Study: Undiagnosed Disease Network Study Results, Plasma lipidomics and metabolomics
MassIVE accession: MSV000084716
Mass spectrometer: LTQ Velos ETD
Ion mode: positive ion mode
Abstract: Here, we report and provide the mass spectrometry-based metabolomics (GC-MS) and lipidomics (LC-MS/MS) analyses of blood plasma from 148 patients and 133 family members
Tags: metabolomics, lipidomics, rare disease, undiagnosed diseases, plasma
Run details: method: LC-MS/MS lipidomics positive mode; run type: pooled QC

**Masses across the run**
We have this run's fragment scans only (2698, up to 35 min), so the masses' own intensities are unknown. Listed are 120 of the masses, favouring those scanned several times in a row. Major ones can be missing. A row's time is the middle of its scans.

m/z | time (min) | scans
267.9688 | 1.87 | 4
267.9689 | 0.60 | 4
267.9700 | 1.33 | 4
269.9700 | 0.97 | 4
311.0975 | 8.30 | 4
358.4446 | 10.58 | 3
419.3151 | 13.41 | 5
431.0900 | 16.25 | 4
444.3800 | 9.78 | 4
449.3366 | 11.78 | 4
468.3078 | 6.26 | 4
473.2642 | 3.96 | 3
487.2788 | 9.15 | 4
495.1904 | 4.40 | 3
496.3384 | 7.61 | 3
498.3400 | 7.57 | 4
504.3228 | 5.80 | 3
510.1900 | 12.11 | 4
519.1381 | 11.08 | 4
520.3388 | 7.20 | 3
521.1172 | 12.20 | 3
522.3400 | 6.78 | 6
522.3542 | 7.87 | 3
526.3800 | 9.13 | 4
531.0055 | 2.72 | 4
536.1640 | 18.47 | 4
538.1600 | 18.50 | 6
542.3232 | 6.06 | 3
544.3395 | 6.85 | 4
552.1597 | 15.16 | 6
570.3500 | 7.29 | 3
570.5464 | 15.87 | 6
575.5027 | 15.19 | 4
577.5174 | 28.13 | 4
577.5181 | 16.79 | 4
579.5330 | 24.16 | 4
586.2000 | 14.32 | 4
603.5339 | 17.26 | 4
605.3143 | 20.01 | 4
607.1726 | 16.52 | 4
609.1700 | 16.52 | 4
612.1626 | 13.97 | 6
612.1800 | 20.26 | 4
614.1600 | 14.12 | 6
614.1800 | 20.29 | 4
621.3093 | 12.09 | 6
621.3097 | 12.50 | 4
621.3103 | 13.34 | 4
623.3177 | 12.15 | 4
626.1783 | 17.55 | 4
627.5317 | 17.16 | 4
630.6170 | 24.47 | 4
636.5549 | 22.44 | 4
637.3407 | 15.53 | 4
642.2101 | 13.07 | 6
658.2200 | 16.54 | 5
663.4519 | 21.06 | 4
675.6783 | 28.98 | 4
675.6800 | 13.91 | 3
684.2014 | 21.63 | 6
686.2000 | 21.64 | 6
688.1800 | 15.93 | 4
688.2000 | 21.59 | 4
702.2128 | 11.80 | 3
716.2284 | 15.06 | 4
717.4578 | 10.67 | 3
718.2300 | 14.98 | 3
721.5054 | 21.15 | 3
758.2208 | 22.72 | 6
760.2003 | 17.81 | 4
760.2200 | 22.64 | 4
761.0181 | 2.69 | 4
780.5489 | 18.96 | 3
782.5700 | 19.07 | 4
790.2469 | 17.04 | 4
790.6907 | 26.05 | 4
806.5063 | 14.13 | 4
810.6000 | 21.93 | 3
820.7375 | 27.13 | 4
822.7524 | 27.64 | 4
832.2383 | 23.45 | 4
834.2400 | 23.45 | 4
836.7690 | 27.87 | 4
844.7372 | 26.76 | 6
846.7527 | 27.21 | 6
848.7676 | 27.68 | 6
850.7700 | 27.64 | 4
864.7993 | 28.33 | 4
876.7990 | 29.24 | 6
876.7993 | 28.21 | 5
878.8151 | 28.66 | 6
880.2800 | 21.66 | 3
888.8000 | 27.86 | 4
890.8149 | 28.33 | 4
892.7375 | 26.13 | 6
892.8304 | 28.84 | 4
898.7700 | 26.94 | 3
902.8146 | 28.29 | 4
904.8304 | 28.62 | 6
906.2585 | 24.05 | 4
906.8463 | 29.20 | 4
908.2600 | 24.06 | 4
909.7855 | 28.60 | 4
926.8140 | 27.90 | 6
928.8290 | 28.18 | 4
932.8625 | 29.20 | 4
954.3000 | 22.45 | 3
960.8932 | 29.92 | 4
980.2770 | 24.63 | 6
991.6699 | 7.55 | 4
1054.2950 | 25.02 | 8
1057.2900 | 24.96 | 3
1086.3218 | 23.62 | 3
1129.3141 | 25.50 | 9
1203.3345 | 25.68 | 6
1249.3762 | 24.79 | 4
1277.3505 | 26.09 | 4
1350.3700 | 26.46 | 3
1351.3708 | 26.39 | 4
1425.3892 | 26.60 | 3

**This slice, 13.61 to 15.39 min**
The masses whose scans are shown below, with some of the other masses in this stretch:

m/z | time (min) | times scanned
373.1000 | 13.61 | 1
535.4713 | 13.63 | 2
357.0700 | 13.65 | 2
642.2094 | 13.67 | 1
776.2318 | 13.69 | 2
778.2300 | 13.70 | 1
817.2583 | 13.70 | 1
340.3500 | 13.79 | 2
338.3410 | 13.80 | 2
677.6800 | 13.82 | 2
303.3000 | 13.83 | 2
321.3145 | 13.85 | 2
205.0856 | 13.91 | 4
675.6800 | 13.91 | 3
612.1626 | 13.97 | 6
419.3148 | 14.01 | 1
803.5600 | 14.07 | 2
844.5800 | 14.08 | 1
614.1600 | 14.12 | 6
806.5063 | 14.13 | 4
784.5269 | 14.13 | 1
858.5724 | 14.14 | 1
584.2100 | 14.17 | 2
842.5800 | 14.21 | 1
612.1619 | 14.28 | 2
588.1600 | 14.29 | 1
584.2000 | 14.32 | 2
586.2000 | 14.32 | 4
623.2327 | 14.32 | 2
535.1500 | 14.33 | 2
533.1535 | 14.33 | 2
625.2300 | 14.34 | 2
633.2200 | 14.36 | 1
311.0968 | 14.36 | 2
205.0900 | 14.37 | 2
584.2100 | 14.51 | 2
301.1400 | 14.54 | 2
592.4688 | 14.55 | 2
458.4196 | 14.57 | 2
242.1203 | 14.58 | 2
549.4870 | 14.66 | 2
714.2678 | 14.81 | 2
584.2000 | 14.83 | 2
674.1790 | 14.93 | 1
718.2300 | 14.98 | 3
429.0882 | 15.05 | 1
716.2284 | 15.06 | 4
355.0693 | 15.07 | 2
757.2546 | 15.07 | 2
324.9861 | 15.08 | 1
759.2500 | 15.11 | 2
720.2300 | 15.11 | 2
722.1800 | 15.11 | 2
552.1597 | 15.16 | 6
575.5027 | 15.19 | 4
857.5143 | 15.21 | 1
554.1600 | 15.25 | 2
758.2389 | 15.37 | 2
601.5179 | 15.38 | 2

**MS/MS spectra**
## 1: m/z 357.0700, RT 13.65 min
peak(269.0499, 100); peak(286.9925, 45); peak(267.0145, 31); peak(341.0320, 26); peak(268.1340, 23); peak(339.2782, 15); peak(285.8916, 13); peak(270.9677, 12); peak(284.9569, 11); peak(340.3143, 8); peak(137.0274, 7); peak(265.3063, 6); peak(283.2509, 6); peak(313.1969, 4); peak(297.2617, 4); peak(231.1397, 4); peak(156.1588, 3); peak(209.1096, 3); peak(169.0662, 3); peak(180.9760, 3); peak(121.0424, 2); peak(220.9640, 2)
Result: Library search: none. Tentative formulas, best first: C18H14FN2O3S+ 0.19.

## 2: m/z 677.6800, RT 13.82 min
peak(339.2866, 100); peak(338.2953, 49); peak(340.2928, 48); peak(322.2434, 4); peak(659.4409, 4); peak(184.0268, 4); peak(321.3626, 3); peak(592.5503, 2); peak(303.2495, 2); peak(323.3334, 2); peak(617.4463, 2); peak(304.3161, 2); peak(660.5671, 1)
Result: Ion formula probably C44H87N2O2+. The selected precursor is its M+2 isotope peak.

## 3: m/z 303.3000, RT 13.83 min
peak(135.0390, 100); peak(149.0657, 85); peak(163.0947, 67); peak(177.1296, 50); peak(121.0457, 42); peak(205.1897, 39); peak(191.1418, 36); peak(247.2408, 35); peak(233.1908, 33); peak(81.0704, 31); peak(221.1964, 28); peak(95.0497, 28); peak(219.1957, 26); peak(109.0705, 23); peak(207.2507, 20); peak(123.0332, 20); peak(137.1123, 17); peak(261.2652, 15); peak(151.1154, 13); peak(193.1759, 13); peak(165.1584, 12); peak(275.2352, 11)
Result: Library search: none. No formula scored well. Small ions: 95.0497 C6H7O+, 81.0704 C6H9+.

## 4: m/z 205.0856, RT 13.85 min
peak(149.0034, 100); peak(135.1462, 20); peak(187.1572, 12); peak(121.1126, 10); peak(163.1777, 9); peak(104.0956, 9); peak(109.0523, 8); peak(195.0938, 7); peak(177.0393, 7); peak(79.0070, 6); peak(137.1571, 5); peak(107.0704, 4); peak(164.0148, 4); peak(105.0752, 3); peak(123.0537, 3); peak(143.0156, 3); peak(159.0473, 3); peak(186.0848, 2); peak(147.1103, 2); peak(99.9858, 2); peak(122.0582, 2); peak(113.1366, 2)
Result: Ion formula probably C12H13O3+. A better scan would help confirm this. Some main peaks are unassigned, so the spectrum may be mixed.

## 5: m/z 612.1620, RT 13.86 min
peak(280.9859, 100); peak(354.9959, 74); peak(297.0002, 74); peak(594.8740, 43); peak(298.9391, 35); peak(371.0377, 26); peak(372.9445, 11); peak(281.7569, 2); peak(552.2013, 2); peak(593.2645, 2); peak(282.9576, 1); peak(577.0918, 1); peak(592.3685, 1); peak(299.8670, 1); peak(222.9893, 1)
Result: Likely siloxane background ion. A better scan would help confirm this.

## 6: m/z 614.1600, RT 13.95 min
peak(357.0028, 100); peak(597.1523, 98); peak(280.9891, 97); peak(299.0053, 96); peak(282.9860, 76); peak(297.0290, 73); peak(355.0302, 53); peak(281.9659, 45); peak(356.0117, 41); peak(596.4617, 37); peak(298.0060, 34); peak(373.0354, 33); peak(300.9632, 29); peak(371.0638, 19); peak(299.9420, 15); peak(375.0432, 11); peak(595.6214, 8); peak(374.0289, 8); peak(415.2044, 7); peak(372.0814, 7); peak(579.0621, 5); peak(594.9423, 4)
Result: Likely siloxane background ion. A better scan would help confirm this.

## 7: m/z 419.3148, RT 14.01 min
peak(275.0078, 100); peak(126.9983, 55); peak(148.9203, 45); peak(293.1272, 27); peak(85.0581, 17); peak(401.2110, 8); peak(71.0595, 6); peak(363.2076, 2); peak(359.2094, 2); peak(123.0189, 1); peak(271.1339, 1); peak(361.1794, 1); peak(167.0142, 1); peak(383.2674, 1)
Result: The ion is C26H43O4+. A better scan would help confirm this. Some main peaks are unassigned, so the spectrum may be mixed.

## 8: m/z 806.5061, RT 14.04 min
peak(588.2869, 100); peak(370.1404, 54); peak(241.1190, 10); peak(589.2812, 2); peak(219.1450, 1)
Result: Ion formula probably C48H69N3NaO6+. A better scan would help confirm this.

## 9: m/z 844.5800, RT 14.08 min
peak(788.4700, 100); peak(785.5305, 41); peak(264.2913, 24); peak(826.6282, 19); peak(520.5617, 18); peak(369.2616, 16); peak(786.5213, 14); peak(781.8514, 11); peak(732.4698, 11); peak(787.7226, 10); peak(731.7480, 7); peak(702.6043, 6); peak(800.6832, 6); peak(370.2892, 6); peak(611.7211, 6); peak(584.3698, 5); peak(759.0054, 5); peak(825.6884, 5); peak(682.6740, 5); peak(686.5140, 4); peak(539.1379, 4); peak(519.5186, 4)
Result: Ion formula probably C49H83NO8P+. A better scan would help confirm this. Some main peaks are unassigned, so the spectrum may be mixed.

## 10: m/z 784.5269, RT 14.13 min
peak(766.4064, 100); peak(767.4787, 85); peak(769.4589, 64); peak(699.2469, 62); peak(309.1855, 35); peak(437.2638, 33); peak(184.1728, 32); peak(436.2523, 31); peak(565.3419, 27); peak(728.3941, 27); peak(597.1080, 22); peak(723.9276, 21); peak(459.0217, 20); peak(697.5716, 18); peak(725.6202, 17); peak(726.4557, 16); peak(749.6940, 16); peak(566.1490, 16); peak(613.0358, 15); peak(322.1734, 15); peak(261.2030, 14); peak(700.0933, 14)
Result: Ion formula probably C48H70N3O6+. This ion alone may not settle the call. Some main peaks are unassigned, so the spectrum may be mixed.

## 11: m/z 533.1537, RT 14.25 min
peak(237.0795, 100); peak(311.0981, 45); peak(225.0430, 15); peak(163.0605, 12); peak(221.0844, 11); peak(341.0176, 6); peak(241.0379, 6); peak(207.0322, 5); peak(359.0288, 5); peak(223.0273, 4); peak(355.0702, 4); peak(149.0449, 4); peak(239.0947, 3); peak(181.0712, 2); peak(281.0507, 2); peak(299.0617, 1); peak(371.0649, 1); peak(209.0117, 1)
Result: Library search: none. Tentative formulas, best first: C20H29N4O11S+ 0.25.

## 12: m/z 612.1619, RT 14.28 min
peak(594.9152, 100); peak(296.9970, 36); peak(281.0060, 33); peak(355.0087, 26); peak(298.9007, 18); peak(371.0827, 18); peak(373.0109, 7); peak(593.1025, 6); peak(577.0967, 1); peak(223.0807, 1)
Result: Likely siloxane background ion. A better scan would help confirm this.

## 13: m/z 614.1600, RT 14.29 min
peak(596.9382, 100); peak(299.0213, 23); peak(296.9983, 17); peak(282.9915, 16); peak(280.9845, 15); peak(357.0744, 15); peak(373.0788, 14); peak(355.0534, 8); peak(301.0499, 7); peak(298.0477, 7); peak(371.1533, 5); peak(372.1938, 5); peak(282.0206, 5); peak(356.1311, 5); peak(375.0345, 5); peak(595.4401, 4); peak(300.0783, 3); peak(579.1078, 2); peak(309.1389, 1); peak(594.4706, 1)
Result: Likely siloxane background ion. A better scan would help confirm this.

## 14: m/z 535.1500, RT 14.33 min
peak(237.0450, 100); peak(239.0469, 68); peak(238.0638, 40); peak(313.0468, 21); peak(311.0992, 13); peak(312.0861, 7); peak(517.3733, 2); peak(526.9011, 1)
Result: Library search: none. Tentative formulas, best first: C28H24FN2O8+ 0.09.

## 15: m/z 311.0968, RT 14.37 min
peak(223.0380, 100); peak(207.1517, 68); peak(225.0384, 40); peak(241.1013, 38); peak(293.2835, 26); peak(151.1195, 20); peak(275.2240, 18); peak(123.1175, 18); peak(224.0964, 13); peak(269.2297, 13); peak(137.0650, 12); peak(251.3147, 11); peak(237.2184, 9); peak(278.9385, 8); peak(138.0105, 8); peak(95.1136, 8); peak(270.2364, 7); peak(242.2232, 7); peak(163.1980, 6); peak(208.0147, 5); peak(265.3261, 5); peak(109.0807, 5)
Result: Likely siloxane background ion. A better scan would help confirm this.

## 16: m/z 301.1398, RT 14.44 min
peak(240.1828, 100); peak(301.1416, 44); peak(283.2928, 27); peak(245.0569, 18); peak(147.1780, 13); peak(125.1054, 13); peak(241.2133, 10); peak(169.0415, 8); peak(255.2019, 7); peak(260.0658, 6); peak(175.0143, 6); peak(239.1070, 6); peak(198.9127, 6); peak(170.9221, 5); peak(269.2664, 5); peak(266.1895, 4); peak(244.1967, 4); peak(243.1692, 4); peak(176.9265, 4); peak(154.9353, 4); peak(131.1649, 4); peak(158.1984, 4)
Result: The ion is C16H22NaO4+. This ion alone may not settle the call. Some main peaks are unassigned, so the spectrum may be mixed.

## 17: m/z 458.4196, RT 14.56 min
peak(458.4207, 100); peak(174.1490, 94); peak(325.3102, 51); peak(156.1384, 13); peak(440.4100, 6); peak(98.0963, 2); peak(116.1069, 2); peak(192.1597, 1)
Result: Likely formula C27H55NO4 ([M+H]+, ion C27H56NO4+). Class: Fatty Acyls.
Peak assignments: 458.4207 = precursor; 440.4100 = C27H54NO3+ loss of H2O; 325.3102 = C21H41O2+; 174.1490 = C9H20NO2+; 156.1384 = C9H18NO+
Possible structures for C27H55NO4 [M+H]+ (probability): CCCCCCCCCCCCCCCCCC(=O)OC(C)CN(CC(C)O)CC(C)O (in silico) 0.10; not listed 0.90

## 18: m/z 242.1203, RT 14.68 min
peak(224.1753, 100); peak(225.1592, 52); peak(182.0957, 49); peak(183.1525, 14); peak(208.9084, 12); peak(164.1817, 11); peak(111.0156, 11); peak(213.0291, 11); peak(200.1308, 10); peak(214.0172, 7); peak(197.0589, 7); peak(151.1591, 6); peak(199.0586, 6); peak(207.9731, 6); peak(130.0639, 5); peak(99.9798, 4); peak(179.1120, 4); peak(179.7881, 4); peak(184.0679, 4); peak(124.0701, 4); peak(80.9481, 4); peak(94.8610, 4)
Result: Ion formula probably C12H20NO2S+. A better scan would help confirm this. Some main peaks are unassigned, so the spectrum may be mixed.

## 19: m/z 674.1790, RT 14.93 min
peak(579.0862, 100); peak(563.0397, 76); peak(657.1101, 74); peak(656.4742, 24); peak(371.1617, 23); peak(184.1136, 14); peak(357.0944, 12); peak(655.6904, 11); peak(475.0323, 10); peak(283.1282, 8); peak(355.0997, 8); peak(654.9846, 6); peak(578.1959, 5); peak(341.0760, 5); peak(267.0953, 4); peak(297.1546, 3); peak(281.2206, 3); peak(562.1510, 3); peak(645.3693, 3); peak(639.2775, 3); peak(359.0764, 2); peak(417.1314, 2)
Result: Likely siloxane background ion. A better scan would help confirm this.

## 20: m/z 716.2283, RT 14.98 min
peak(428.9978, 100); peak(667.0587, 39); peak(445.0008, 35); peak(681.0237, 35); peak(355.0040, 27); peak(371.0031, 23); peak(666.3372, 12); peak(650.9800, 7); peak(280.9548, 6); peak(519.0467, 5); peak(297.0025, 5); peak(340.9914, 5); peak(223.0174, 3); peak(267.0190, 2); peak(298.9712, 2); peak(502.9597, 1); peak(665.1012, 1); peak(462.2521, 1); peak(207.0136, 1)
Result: Likely siloxane background ion. A better scan would help confirm this.

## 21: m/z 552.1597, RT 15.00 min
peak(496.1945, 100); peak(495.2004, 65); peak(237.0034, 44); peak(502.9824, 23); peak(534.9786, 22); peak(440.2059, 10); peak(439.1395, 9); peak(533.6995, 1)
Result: Likely siloxane background ion. A better scan would help confirm this.

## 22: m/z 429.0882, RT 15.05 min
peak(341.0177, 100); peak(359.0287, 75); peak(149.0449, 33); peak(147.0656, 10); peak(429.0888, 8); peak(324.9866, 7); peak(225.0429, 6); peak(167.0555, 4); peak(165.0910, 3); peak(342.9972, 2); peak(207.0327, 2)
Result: Likely siloxane background ion.

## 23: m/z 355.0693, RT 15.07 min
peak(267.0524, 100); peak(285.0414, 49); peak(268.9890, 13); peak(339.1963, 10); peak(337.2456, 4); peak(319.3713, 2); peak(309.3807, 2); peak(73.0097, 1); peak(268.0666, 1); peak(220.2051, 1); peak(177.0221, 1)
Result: Likely siloxane background ion. A better scan would help confirm this.

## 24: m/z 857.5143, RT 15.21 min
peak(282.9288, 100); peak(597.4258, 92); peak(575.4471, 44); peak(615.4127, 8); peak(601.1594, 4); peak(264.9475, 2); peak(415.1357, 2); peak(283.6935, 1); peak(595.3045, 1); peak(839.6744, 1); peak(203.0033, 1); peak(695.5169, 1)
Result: Ion formula probably C43H79NaO13P+. A better scan would help confirm this.

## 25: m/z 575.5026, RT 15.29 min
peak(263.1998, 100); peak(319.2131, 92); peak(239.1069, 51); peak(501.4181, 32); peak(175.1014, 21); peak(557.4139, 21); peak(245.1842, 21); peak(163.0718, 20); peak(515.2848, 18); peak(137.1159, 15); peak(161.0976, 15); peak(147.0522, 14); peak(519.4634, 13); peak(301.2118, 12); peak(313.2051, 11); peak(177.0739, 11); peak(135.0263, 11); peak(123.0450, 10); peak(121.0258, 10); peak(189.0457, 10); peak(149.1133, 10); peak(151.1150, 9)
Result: Ion formula probably C37H67O4+. Some main peaks are unassigned, so the spectrum may be mixed.

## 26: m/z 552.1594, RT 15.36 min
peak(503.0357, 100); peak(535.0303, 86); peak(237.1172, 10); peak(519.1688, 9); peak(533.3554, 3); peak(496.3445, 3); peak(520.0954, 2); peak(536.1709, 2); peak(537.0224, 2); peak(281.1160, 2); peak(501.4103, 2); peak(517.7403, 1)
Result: Likely siloxane background ion. A better scan would help confirm this.

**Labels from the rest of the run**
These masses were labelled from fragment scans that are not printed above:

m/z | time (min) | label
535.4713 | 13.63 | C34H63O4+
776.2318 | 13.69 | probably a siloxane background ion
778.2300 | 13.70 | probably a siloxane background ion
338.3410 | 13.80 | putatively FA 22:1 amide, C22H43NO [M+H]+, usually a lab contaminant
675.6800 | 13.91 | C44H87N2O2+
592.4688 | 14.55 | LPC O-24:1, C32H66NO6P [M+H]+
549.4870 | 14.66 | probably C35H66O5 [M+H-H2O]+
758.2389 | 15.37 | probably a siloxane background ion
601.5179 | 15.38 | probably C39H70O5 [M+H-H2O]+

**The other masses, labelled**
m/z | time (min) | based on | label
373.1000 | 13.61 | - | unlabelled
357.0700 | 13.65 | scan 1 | unlabelled
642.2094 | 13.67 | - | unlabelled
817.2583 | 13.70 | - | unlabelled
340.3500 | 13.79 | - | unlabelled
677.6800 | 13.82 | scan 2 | perhaps an isotope peak of C44H87N2O2+
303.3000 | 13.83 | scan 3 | unlabelled
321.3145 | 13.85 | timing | probably [M+H-NH3]+ of the molecule that gives 338.3410 (putatively FA 22:1 amide), usually a lab contaminant
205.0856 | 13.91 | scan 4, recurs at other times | tentatively C12H13O3+ (the spectrum may be mixed) (perhaps background, or a peak's tail)
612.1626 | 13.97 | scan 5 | probably a siloxane background ion
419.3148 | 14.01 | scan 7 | probably C26H43O4+ (the spectrum may be mixed)
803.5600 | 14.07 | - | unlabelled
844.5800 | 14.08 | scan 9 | tentatively C49H83NO8P+ (the spectrum may be mixed)
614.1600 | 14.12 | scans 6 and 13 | probably a siloxane background ion
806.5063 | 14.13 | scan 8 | tentatively C48H69N3NaO6+
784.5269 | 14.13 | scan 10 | tentatively C48H70N3O6+ (the spectrum may be mixed)
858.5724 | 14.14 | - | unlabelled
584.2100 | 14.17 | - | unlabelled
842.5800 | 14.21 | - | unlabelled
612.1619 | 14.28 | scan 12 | probably a siloxane background ion
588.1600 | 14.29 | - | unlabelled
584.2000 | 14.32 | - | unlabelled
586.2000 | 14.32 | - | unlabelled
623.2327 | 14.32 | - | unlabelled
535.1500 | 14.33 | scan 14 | unlabelled
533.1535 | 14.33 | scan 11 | unlabelled
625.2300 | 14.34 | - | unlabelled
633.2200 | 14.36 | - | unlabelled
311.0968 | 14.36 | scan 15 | probably a siloxane background ion
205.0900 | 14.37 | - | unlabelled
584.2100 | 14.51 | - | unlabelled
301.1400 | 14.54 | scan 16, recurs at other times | probably C16H22NaO4+ (the spectrum may be mixed) (perhaps background, or a peak's tail)
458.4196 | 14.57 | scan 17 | probably C27H55NO4 [M+H]+
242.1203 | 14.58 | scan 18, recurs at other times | tentatively C12H20NO2S+ (the spectrum may be mixed) (perhaps background, or a peak's tail)
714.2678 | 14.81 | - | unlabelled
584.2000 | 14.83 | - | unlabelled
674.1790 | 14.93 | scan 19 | probably a siloxane background ion
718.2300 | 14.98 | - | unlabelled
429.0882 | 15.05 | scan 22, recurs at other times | probably a siloxane background ion (perhaps background, or a peak's tail)
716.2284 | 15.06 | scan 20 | probably a siloxane background ion
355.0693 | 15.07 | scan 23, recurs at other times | probably a siloxane background ion (perhaps background, or a peak's tail)
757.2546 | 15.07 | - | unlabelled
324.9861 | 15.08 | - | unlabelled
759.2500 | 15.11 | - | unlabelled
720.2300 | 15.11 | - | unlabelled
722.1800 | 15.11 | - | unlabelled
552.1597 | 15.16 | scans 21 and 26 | probably a siloxane background ion
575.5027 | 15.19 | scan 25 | tentatively C37H67O4+ (the spectrum may be mixed)
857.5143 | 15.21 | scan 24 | tentatively C43H79NaO13P+
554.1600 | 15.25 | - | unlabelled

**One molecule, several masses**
- At 13.80 min, 2 masses probably come from one molecule, putatively FA 22:1 amide (C22H43NO), usually a lab contaminant: 338.3410 [M+H]+ and 321.3145 [M+H-NH3]+.